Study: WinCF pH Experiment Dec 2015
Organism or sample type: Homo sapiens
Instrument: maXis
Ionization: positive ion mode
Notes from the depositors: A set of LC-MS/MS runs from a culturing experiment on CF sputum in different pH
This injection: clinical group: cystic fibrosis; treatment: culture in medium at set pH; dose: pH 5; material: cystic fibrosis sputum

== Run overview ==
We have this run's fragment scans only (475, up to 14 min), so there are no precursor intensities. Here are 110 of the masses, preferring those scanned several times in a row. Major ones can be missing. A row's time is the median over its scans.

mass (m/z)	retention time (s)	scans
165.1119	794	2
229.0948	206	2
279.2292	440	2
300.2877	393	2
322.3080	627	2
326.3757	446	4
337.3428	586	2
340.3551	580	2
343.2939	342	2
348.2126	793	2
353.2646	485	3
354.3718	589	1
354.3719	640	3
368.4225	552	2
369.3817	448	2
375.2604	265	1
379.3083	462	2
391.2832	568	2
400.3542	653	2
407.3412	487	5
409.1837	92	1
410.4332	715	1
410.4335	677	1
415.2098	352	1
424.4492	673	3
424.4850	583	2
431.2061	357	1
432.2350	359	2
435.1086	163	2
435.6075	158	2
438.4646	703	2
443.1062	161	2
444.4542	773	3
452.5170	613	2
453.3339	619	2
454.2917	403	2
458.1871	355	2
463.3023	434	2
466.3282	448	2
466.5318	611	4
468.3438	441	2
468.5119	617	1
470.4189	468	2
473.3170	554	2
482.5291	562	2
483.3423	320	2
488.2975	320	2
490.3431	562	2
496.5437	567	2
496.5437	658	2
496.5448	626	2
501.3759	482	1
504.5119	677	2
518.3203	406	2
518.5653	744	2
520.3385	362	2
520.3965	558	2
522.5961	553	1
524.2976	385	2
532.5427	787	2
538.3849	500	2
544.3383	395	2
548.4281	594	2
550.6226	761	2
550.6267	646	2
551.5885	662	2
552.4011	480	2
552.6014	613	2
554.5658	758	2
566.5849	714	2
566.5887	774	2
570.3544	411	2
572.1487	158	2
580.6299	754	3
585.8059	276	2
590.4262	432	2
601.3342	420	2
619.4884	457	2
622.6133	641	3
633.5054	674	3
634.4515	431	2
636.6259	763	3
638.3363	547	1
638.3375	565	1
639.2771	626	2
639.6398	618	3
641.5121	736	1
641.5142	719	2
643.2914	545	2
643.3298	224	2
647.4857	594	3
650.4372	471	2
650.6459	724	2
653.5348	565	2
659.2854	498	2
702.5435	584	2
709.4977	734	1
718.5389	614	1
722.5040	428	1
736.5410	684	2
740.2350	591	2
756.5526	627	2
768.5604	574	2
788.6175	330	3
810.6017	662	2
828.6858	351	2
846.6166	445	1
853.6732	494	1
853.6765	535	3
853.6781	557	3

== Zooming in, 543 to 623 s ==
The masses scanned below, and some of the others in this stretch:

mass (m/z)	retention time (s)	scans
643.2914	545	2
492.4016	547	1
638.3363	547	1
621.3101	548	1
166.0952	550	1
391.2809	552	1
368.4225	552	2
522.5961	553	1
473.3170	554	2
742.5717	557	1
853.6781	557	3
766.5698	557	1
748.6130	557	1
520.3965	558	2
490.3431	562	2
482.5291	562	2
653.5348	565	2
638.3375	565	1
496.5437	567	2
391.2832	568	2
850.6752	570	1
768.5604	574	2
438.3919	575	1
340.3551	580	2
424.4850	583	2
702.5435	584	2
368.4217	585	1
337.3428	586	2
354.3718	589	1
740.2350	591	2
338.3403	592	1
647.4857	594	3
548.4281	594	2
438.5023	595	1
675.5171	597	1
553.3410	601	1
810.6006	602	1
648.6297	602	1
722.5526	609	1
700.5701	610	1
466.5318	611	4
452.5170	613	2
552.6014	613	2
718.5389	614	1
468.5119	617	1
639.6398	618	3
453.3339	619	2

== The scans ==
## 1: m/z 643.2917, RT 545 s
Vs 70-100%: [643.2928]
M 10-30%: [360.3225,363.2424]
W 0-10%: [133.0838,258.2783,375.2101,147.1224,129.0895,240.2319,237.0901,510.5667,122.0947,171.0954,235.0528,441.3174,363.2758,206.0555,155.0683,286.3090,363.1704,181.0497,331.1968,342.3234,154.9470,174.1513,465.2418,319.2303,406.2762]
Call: Best ion formula, uncertain: C33H50NaO7P2+. This ion alone may not settle the call.
Annotated peaks: 129.0895 C7H13O2+ | 155.0683 C6H12NaO3+ | 181.0497 C9H9O4+ | 237.0901 C16H13O2+ | 643.2928 precursor

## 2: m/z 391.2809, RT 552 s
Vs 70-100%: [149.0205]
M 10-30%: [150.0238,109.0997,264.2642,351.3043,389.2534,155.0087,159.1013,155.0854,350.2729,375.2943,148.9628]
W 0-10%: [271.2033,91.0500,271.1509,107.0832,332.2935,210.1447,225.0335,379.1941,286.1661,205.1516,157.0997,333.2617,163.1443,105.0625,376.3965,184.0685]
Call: Ion formula C24H39O4+; adduct and structure open. This scan alone may not settle the call. Some main peaks are unassigned, so the spectrum may be mixed.

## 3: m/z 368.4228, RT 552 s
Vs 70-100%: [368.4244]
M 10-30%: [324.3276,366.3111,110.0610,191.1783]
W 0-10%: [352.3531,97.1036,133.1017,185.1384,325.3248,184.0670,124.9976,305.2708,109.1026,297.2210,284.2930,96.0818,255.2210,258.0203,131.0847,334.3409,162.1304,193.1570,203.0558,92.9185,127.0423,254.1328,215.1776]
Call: Best ion formula, uncertain: C25H54N+. This scan alone may not settle the call.

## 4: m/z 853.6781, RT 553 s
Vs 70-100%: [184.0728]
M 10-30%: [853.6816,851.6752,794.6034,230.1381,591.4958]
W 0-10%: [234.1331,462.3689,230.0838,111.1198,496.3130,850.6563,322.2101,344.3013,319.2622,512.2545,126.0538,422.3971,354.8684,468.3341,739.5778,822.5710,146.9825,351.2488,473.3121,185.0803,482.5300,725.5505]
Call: Best ion formula, uncertain: C49H94N2O7P+. This scan alone may not settle the call.
Annotated peaks: 126.0538 C6H8NO2+ | 146.9825 C4H4O4P+ | 185.0803 C9H13O4+ | 230.1381 C11H20NO4+ | 319.2622 C21H35O2+ | 422.3971 C27H52NO2+ | 473.3121 C24H46N2O5P+ | 482.5300 C32H68NO+ | 739.5778 C47H80O4P+ | 794.6034 C46H85NO7P+ loss of C3H9N

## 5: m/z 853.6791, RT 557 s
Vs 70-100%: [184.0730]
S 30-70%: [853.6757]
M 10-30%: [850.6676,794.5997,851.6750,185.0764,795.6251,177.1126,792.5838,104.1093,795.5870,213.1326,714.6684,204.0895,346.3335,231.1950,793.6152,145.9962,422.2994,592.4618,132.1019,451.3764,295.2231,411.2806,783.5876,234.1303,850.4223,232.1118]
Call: Best ion formula, uncertain: C49H94N2O7P+.
Annotated peaks: 132.1019 C6H14NO2+ | 231.1950 C13H27O3+ | 232.1118 C17H14N+ | 422.2994 C21H45NO5P+ | 592.4618 C36H65O4P+• | 793.6152 C46H86N2O6P+ loss of C3H8O | 794.5997 C46H85NO7P+ loss of C3H9N | 795.6251 C47H88O7P+ loss of C2H6N2 | 853.6757 precursor

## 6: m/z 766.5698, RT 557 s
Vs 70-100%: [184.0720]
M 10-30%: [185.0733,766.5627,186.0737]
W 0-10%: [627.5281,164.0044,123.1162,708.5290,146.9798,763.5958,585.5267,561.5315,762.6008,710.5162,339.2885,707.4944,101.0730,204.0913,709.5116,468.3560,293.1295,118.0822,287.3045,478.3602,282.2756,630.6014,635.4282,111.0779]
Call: Ion formula C44H81NO7P+; adduct and structure open. Class: Glycerophospholipids.
Annotated peaks: 123.1162 C9H15+ | 339.2885 C21H39O3+ | 561.5315 C34H74O3P+ | 707.4944 C41H72O7P+ loss of C3H9N | 708.5290 C41H75NO6P+ loss of C3H6O | 709.5116 C41H74O7P+ loss of C3H7N | 766.5627 precursor

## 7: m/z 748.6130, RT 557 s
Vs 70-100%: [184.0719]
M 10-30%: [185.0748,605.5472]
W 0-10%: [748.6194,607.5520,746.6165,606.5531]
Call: ether phosphatidylcholine; PC O-34:0; C42H86NO7P; [M+H]+. Only the total of carbons and double bonds is known.
Annotated peaks: 605.5472 C39H73O4+ | 748.6194 precursor

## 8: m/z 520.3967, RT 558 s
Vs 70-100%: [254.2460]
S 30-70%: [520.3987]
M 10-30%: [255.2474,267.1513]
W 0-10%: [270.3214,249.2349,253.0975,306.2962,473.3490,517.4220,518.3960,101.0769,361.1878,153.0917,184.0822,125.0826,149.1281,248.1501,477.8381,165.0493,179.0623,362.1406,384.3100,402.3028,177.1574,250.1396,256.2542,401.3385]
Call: Best ion formula, uncertain: C31H54NO5+.
Annotated peaks: 254.2460 C16H32NO+ | 384.3100 C22H42NO4+ | 520.3987 precursor

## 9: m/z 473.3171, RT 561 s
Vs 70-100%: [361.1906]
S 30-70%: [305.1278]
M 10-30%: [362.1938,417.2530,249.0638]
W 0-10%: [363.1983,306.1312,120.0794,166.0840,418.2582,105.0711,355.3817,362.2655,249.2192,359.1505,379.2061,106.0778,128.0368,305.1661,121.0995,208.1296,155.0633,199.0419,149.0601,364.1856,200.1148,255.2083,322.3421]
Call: Likely formula C29H45O3P ([M+H]+, ion C29H46O3P+). Class: Benzene and substituted derivatives.
Annotated peaks: 305.1278 C17H22O3P+ | 361.1906 C21H30O3P+ | 417.2530 C25H38O3P+ loss of C4H8
Ranked candidates for C29H45O3P [M+H]+: CC(C)(C)c1ccc(OP(C)(=O)Oc2ccc(C(C)(C)C)cc2C(C)(C)C)c(C(C)(C)C)c1: 25% | bis(2,4-ditert-butylphenyl) methyl phosphite, COP(Oc1ccc(C(C)(C)C)cc1C(C)(C)C)Oc1ccc(C(C)(C)C)cc1C(C)(C)C: 14% | Cc1cc(C(C)(C)C)c(OP(O)Oc2ccc(C(C)(C)C)cc2C(C)(C)C)c(C(C)(C)C)c1: 11% | other: 50%

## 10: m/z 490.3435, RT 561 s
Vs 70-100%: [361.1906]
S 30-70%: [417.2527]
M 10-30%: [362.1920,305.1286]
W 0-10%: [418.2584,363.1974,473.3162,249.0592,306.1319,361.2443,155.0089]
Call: Best ion formula, uncertain: C29H49NO3P+.
Annotated peaks: 305.1286 C17H22O3P+ | 361.1906 C21H30O3P+ | 417.2527 C25H38O3P+ loss of C4H11N | 473.3162 C29H46O3P+ loss of NH3
Ranked candidates for C29H45O3P [M+NH4]+: CC(C)(C)c1ccc(OP(C)(=O)Oc2ccc(C(C)(C)C)cc2C(C)(C)C)c(C(C)(C)C)c1: 24% | bis(2,4-ditert-butylphenyl) methyl phosphite, COP(Oc1ccc(C(C)(C)C)cc1C(C)(C)C)Oc1ccc(C(C)(C)C)cc1C(C)(C)C: 7% | other: 69%

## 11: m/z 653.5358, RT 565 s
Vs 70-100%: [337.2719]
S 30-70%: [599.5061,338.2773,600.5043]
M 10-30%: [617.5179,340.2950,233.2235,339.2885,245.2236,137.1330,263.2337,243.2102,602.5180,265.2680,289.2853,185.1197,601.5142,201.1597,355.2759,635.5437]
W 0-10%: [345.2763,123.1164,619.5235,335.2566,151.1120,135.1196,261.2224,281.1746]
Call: Best ion formula, uncertain: C39H73O7+. This scan alone may not settle the call.

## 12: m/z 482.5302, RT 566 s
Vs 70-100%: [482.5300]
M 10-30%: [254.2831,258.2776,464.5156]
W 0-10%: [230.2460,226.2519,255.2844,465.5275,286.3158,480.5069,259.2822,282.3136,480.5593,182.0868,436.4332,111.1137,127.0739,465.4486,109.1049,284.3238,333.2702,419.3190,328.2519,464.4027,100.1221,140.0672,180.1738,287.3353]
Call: Best ion formula, uncertain: C32H68NO+. This scan alone may not settle the call.
Annotated peaks: 226.2519 C15H32N+ | 230.2460 C14H32NO+ | 254.2831 C17H36N+ | 258.2776 C16H36NO+ | 282.3136 C19H40N+ | 464.5156 C32H66N+ loss of H2O | 482.5300 precursor
Ranked candidates for C32H67NO [M+H]+: N-hexadecylhexadecan-1-amine oxide, CCCCCCCCCCCCCCCC[NH+]([O-])CCCCCCCCCCCCCCCC: 16% | CCCCCCCCCCCCCCCCCC[NH+]([O-])CCCCCCCCCCCCCC (in silico): 3% | other: 81%

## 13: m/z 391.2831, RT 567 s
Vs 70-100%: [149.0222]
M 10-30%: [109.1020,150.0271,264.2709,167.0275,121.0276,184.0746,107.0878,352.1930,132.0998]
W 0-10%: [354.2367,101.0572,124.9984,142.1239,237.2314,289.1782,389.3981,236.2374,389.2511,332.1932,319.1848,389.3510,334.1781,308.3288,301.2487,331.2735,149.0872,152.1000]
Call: Likely formula C24H38O4 ([M+H]+, ion C24H39O4+).

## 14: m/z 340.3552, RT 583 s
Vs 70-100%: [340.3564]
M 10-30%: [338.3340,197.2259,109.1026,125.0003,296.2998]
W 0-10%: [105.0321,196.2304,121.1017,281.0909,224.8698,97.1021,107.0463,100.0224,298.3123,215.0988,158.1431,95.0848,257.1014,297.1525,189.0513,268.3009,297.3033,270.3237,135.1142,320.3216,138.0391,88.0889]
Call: Best ion formula, uncertain: C22H46NO+. This scan alone may not settle the call.

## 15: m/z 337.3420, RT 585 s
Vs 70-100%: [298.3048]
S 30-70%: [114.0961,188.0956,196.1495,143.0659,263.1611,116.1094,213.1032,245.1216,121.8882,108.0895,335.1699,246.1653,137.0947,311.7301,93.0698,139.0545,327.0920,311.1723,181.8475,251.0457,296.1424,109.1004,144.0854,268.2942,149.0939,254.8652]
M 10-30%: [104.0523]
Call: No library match. No formula scored well. Fragments with one fitting formula: 109.1004 C8H13+, 93.0698 C7H9+.

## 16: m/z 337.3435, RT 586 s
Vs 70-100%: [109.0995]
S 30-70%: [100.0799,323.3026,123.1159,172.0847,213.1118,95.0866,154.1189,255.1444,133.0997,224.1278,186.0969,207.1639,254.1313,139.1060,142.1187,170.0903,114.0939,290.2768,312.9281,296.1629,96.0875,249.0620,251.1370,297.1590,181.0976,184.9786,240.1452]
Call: Best ion formula, uncertain: C23H45O+. This ion alone may not settle the call. Some main peaks are unassigned, so the spectrum may be mixed.

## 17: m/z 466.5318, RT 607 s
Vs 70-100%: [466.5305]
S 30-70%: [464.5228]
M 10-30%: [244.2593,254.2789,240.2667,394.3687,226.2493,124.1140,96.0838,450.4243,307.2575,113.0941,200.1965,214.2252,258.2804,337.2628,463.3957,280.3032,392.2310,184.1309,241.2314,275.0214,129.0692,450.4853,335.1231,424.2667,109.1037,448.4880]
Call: Best ion formula, uncertain: C32H68N+. Some main peaks are unassigned, so the spectrum may be mixed.

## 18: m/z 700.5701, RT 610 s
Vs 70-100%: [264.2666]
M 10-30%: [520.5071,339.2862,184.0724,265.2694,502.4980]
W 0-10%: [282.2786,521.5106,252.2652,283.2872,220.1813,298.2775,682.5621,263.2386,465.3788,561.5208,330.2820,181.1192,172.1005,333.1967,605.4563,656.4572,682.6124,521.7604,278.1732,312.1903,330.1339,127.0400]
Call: HexCer 18:1;O2/16:0, C40H77NO8, [M+H]+; hexosylceramide by its class-specific fragments.
Annotated peaks: 264.2666 C18H34N+ | 282.2786 C18H36NO+ | 339.2862 C21H39O3+ | 502.4980 C34H64NO+ | 520.5071 C34H66NO2+

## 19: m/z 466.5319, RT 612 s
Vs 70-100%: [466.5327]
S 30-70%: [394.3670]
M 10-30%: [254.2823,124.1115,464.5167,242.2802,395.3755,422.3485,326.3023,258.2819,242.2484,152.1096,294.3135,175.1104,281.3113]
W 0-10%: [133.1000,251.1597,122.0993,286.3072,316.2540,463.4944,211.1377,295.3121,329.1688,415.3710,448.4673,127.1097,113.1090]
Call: Best ion formula, uncertain: C32H68N+.

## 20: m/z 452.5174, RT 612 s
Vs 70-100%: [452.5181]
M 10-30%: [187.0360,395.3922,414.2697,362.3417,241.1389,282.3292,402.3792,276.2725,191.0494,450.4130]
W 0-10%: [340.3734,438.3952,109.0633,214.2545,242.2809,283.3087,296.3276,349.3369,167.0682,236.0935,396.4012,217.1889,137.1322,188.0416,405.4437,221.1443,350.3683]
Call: Best ion formula, uncertain: C31H66N+. This scan alone may not settle the call.

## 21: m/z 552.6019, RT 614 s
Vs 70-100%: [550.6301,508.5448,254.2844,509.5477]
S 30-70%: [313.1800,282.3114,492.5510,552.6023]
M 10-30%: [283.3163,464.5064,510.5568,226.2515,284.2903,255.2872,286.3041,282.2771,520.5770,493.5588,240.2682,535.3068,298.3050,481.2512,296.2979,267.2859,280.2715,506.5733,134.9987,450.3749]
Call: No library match. No formula scored well. Mass differences fit CH4O to 520.5770, C3H6 to 510.5568.

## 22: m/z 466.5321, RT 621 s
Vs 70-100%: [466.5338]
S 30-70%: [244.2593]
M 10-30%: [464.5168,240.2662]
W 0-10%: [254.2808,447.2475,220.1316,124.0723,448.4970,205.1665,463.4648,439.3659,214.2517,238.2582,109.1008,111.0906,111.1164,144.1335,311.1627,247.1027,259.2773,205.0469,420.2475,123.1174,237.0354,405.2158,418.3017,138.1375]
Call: Best ion formula, uncertain: C32H68N+.

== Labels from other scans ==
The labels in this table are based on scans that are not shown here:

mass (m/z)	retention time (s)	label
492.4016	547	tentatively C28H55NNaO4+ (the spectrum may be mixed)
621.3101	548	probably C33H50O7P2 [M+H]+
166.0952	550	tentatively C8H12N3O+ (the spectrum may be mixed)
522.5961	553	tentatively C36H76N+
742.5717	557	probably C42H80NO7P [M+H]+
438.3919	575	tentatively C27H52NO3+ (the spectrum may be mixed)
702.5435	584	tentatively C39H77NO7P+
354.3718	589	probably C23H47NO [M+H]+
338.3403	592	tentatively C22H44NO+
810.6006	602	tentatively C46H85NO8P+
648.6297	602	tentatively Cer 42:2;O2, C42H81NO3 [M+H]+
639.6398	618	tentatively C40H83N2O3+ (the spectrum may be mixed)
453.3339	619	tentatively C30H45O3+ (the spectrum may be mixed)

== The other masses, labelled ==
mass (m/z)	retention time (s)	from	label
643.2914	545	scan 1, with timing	probably [M+Na]+ of the molecule that gives 621.3101 (C33H50O7P2)
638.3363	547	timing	probably [M+NH4]+ of the molecule that gives 621.3101 (C33H50O7P2)
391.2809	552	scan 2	probably C24H39O4+ (the spectrum may be mixed)
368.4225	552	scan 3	tentatively C25H54N+
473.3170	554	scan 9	probably C29H45O3P [M+H]+
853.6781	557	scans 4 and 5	tentatively C49H94N2O7P+
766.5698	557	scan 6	C44H81NO7P+
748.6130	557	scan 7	PC O-34:0, C42H86NO7P [M+H]+
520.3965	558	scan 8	tentatively C31H54NO5+
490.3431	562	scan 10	tentatively C29H49NO3P+
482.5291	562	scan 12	tentatively C32H68NO+
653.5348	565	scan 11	tentatively C39H73O7+
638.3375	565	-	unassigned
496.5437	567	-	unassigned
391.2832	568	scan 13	probably C24H38O4 [M+H]+
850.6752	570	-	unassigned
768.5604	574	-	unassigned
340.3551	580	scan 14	tentatively C22H46NO+
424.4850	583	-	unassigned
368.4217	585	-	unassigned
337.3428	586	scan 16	tentatively C23H45O+ (the spectrum may be mixed)
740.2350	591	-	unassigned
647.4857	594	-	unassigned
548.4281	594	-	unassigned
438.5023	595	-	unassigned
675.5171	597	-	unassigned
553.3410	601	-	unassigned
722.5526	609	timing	probably [M+Na]+ of the molecule that gives 700.5701 (HexCer 18:1;O2/16:0)
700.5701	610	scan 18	HexCer 18:1;O2/16:0, C40H77NO8 [M+H]+
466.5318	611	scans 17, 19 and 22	tentatively C32H68N+ (the spectrum may be mixed)
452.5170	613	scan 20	tentatively C31H66N+
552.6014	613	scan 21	unassigned
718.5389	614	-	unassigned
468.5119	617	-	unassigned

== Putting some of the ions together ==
- At 548 s, 3 masses probably come from one molecule, C33H50O7P2: 621.3101 [M+H]+, 643.2914 [M+Na]+ and 638.3363 [M+NH4]+.
- At 610 s, 2 masses probably come from one molecule, HexCer 18:1;O2/16:0 (C40H77NO8): 700.5701 [M+H]+ and 722.5526 [M+Na]+.